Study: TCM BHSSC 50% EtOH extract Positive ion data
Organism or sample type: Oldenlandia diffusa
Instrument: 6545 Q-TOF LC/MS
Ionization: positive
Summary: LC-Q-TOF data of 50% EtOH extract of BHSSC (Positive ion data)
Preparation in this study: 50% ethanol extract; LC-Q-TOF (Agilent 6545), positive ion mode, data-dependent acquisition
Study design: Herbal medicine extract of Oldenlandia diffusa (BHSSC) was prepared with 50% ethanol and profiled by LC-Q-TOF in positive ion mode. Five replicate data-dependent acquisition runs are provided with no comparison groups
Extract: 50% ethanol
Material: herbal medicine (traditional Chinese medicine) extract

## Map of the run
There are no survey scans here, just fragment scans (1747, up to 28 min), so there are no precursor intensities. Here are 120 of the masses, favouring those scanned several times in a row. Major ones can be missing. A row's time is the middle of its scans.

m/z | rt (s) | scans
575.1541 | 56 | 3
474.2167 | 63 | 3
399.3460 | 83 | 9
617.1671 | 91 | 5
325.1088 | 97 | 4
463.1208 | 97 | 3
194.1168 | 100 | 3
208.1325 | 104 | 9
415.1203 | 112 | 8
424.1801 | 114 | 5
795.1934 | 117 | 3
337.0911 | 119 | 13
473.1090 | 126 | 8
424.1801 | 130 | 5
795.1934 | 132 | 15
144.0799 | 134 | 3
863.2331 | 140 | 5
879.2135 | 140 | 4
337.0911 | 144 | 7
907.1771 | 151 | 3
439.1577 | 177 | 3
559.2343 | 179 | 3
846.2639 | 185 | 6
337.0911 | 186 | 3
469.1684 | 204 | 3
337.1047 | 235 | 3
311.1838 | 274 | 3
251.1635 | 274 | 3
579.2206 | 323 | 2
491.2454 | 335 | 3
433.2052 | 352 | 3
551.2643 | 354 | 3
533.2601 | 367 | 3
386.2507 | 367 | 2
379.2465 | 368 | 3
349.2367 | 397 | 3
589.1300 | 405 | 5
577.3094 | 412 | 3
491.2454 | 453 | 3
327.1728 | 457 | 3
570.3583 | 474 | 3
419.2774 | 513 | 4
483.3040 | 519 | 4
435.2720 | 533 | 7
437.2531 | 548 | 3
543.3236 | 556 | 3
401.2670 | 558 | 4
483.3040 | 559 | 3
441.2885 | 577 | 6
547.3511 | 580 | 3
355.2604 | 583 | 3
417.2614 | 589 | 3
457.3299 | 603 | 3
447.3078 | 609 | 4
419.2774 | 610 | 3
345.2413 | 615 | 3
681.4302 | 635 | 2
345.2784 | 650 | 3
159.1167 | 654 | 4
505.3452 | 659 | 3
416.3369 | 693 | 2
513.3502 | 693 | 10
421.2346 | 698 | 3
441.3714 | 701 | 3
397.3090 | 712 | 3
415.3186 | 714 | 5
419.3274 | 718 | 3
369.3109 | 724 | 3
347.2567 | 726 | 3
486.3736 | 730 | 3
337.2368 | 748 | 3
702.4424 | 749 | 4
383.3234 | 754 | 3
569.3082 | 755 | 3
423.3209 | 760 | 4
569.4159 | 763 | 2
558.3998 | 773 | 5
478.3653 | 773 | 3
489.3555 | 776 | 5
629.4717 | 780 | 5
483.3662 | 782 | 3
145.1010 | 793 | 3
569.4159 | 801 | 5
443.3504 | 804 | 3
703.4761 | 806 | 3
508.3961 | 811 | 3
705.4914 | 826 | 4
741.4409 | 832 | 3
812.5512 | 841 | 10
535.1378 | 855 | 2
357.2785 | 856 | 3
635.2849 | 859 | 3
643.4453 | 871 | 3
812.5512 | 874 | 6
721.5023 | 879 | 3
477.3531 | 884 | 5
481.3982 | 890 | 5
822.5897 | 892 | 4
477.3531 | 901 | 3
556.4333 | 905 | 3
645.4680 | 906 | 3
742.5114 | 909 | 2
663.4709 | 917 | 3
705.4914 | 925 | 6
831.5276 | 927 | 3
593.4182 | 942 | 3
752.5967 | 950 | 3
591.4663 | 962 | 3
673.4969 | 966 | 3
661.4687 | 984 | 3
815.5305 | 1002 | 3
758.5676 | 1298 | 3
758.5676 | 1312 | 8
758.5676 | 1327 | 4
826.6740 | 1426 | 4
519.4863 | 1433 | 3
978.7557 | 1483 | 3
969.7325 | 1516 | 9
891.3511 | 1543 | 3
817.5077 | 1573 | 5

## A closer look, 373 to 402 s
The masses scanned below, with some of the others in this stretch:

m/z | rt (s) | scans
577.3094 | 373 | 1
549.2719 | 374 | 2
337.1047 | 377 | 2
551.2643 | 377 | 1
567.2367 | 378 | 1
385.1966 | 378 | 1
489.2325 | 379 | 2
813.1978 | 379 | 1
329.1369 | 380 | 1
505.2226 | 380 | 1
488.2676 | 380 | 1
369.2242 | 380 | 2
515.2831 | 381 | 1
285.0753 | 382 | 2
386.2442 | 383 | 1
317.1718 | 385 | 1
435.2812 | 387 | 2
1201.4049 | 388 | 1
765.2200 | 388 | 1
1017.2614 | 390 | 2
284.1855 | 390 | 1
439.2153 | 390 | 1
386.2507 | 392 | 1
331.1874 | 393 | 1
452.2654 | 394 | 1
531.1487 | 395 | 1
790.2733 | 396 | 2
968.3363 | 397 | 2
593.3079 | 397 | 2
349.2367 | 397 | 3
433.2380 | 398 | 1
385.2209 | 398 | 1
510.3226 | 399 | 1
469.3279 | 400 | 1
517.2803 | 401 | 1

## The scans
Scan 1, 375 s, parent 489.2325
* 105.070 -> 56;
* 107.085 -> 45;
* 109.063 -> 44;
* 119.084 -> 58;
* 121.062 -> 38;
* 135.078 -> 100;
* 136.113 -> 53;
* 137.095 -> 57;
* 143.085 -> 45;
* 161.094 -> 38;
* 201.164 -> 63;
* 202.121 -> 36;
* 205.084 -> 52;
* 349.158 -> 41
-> Low-mass fragments fit 143.085 C11H11+, 136.113 C9H14N+, 105.070 C8H9+.

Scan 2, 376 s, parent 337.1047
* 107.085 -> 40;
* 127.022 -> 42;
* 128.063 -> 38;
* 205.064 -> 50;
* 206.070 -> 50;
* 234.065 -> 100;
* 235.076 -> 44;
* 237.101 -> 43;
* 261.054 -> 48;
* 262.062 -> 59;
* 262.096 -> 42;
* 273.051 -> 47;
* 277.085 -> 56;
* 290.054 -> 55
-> Formula candidates: C10H22N2NaO7S+, score 0.32. Mass differences fit C5H8O4 to 205.064.

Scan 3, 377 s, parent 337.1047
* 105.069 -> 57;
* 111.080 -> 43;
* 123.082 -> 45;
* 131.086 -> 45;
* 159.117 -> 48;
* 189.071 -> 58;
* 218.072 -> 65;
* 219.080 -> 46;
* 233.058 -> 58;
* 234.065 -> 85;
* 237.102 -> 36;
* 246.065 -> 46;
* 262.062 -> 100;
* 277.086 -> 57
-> Low-mass fragments fit 159.117 C12H15+, 131.086 C10H11+, 105.069 C8H9+.

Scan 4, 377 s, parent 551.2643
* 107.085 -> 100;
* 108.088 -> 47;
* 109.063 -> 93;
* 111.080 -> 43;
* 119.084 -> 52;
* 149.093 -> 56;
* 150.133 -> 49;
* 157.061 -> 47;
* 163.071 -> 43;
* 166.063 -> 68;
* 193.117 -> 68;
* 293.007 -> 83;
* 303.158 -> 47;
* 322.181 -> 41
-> Low-mass fragments fit 107.085 C8H11+.

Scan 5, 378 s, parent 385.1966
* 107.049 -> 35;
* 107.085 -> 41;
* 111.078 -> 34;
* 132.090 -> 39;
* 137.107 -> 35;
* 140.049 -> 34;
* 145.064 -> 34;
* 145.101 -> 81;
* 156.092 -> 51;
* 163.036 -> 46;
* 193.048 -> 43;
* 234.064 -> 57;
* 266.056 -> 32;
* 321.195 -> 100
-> Low-mass fragments fit 145.101 C11H13+, 137.107 C8H13N2+.

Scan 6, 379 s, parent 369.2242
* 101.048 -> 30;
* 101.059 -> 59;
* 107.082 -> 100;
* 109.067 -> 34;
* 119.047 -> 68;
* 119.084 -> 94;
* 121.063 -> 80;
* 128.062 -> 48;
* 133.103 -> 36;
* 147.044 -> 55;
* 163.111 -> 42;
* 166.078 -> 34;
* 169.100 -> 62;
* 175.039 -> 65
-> Best ion formula, uncertain: C20H33O6+. This ion alone may not settle the call.
Peaks: 175.039: C10H7O3+ | 169.100: C13H13+ | 163.111: C11H15O+ | 147.044: C9H7O2+ | 121.063: C8H9O+ | 119.084: C9H11+ | 119.047: C8H7O+ | 101.059: C5H9O2+

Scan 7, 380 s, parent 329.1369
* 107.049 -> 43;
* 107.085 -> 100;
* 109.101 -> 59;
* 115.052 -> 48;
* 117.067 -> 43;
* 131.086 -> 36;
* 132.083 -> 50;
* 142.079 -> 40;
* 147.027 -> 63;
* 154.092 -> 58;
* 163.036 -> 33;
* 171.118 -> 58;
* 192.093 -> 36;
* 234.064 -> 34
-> Low-mass fragments fit 131.086 C10H11+, 109.101 C8H13+.

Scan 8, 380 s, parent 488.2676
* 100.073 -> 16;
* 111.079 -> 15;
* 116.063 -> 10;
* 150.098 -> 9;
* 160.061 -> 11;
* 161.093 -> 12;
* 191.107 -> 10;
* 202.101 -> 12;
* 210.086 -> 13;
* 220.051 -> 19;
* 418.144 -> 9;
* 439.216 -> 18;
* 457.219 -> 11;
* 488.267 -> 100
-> Unassigned.

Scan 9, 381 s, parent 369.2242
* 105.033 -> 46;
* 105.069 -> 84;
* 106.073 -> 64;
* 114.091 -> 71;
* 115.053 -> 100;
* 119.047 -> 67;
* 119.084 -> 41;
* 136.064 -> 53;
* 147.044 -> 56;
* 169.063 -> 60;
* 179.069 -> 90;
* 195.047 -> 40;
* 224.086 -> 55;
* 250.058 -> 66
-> Low-mass fragments fit 105.069 C8H9+.

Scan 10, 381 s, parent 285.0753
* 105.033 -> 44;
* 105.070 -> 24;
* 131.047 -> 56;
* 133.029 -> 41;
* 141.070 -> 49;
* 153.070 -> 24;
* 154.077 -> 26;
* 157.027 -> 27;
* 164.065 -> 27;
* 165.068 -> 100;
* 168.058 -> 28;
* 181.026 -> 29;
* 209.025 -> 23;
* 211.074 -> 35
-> Likely formula C16H12O5 ([M+H]+, ion C16H13O5+).
Peaks: 211.074: C14H11O2+ (C2H2O3 lost) | 165.068: C13H9+ | 153.070: C12H9+ | 141.070: C11H9+ | 131.047: C9H7O+ | 105.070: C8H9+ | 105.033: C7H5O+

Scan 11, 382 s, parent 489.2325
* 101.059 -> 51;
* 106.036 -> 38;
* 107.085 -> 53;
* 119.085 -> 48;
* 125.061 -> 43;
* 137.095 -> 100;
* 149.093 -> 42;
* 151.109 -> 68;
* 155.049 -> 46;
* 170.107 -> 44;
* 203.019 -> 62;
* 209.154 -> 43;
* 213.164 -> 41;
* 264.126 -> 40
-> Low-mass fragments fit 119.085 C9H11+.

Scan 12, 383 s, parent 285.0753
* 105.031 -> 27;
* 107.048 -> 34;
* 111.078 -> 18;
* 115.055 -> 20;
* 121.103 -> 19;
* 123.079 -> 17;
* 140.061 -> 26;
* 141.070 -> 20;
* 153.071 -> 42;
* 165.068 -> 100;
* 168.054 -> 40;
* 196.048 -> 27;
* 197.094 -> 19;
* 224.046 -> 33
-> Best ion formula, uncertain: C16H13O5+.

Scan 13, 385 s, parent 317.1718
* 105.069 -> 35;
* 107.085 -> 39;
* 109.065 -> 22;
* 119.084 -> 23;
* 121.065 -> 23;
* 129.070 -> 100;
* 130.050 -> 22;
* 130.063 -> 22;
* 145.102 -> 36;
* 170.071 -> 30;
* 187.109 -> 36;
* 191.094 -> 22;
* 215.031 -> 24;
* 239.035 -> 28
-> Low-mass fragments fit 145.102 C11H13+, 105.069 C8H9+.

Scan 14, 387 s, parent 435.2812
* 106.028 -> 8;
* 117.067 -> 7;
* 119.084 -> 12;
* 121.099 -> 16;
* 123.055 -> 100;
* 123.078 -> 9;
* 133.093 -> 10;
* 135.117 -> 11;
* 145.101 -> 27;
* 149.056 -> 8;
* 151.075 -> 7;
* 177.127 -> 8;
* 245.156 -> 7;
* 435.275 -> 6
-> Low-mass fragments fit 145.101 C11H13+, 135.117 C10H15+.

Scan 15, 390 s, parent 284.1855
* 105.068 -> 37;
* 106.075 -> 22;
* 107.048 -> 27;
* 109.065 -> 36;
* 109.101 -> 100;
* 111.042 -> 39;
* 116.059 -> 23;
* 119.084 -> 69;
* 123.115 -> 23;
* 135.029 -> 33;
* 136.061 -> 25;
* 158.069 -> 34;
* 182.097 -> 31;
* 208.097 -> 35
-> Best ion formula, uncertain: C15H26NO4+.
Peaks: 182.097: C13H12N+ | 136.061: C4H10NO4+ | 119.084: C9H11+ | 109.101: C8H13+ | 109.065: C7H9O+ | 107.048: C7H7O+ | 105.068: C8H9+

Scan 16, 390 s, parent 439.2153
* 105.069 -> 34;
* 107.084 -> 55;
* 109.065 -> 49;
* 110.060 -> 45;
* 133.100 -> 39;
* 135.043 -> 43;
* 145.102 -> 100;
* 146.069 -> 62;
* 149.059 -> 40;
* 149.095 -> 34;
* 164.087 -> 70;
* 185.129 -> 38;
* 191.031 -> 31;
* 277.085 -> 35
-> Low-mass fragments fit 145.102 C11H13+, 105.069 C8H9+.

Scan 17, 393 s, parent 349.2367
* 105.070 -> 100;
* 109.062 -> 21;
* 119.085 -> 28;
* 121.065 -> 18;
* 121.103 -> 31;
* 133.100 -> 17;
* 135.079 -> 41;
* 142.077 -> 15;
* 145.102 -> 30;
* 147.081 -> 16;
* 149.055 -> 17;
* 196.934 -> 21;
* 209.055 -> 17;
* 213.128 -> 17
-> Likely formula C21H32O4 ([M+H]+, ion C21H33O4+).
Peaks: 147.081: C10H11O+ | 145.102: C11H13+ | 135.079: C9H11O+ | 121.065: C8H9O+ | 119.085: C9H11+ | 105.070: C8H9+

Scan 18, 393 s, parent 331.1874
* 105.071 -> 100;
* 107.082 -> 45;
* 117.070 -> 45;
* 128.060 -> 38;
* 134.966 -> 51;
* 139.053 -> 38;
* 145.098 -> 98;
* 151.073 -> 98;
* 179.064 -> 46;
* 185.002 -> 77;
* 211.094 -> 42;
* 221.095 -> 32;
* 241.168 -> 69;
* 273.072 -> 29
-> Ion formula C18H28NaO4+; adduct and structure open. This ion alone may not settle the call.
Peaks: 151.073: C7H12NaO2+ | 117.070: C9H9+

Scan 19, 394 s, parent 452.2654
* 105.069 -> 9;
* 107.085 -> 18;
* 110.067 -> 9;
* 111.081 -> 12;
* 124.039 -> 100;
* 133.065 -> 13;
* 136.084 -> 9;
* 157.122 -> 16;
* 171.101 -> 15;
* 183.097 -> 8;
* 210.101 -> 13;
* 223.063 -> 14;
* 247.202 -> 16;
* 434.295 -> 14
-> Low-mass fragments fit 111.081 C7H11O+, 105.069 C8H9+.

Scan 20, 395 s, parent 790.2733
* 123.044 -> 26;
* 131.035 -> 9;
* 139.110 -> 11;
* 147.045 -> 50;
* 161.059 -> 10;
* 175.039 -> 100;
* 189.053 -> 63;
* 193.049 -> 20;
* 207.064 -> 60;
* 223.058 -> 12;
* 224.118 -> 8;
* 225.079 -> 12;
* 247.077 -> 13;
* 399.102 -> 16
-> Likely formula C34H44O20 ([M+NH4]+, ion C34H48NO20+). Likely class: Prenol lipids.
Peaks: 399.102: C28H15O3+ | 223.058: C11H11O5+ | 207.064: C11H11O4+ | 193.049: C10H9O4+ | 189.053: C11H9O3+ | 175.039: C10H7O3+ | 161.059: C10H9O2+ | 147.045: C9H7O2+ | 131.035: C5H7O4+ | 123.044: C7H7O2+

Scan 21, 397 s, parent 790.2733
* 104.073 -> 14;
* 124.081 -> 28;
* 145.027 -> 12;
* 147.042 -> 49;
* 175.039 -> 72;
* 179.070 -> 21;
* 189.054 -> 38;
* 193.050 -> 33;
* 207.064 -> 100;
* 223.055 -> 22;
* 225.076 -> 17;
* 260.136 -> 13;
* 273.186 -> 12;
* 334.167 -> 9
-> Likely formula C34H44O20 ([M+NH4]+, ion C34H48NO20+).
Peaks: 273.186: C18H25O2+ | 225.076: C11H13O5+ | 207.064: C11H11O4+ | 193.050: C10H9O4+ | 189.054: C11H9O3+ | 179.070: C10H11O3+ | 175.039: C10H7O3+ | 147.042: C9H7O2+ | 145.027: C9H5O2+

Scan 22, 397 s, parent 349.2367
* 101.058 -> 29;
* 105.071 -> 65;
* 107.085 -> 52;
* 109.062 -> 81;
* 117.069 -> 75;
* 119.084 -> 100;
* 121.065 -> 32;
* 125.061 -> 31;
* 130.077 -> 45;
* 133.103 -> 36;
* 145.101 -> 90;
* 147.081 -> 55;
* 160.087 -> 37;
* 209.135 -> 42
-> Ion formula C21H33O4+; adduct and structure open.
Structure candidates for C21H32O4 [M+H]+, most likely first: C=C(C(=O)OC)C1CCC2(C)OC2CCC(C)=CCCC2(C)OC2C1 (10%) | 17,20,21-Trihydroxypregn-4-en-3-one, CC12CCC(=O)C=C1CCC1C2CCC2(C)C1CCC2(O)C(O)CO (10%) | something else (80%)
Peaks: 147.081: C10H11O+ | 145.101: C11H13+ | 121.065: C8H9O+ | 119.084: C9H11+ | 117.069: C9H9+ | 107.085: C8H11+ | 101.058: C5H9O2+

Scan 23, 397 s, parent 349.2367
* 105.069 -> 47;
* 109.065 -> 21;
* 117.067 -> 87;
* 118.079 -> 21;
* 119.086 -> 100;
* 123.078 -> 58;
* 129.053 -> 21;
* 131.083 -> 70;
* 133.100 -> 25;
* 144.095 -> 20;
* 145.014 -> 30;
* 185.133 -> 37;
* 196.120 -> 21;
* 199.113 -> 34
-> Best ion formula, uncertain: C21H33O4+. Some main peaks are unassigned, so the spectrum may be mixed.

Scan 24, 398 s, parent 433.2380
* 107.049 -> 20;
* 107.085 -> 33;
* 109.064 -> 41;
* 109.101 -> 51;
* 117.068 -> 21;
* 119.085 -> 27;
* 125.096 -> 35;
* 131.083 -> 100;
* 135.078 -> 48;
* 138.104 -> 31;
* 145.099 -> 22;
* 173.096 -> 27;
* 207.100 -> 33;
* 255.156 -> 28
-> Low-mass fragments fit 119.085 C9H11+, 109.101 C8H13+.

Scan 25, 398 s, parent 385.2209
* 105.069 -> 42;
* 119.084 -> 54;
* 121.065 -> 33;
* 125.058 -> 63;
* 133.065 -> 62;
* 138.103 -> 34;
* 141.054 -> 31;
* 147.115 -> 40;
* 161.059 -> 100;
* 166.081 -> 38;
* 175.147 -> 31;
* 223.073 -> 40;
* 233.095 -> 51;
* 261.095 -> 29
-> Low-mass fragments fit 105.069 C8H9+.

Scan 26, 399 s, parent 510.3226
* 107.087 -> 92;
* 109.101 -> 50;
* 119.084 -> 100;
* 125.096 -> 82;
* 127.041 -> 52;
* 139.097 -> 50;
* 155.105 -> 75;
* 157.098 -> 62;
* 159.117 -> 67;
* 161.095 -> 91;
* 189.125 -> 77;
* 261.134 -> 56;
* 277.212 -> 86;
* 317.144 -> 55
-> Low-mass fragments fit 159.117 C12H15+, 109.101 C8H13+.

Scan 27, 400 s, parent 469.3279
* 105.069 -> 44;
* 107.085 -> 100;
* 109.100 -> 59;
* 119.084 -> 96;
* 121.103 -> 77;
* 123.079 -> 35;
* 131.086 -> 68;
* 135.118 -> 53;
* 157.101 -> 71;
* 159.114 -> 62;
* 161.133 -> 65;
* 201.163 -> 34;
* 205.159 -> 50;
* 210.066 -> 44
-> Low-mass fragments fit 157.101 C12H13+, 131.086 C10H11+, 105.069 C8H9+.

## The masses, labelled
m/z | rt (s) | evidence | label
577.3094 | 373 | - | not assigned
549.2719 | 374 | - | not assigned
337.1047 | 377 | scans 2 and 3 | not assigned
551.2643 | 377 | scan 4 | not assigned
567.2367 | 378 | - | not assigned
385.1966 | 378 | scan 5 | not assigned
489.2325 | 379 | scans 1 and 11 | not assigned
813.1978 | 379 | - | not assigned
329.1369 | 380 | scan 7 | not assigned
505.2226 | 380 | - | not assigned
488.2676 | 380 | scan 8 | not assigned
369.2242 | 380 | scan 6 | tentatively C20H33O6+
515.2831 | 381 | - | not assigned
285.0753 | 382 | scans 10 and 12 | probably C16H12O5 [M+H]+
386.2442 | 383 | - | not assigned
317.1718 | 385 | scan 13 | not assigned
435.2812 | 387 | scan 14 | not assigned
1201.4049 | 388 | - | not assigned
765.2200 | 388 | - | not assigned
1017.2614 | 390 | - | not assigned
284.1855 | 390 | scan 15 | tentatively C15H26NO4+
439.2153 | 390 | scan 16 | not assigned
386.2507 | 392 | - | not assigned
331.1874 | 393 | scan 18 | probably C18H28NaO4+
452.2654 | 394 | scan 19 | not assigned
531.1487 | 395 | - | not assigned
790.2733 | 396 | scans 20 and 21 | probably C34H44O20 [M+NH4]+
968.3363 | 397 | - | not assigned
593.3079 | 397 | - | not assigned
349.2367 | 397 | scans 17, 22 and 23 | probably C21H32O4 [M+H]+
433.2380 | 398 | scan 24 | not assigned
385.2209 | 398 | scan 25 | not assigned
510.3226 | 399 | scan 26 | not assigned
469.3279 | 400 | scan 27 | not assigned
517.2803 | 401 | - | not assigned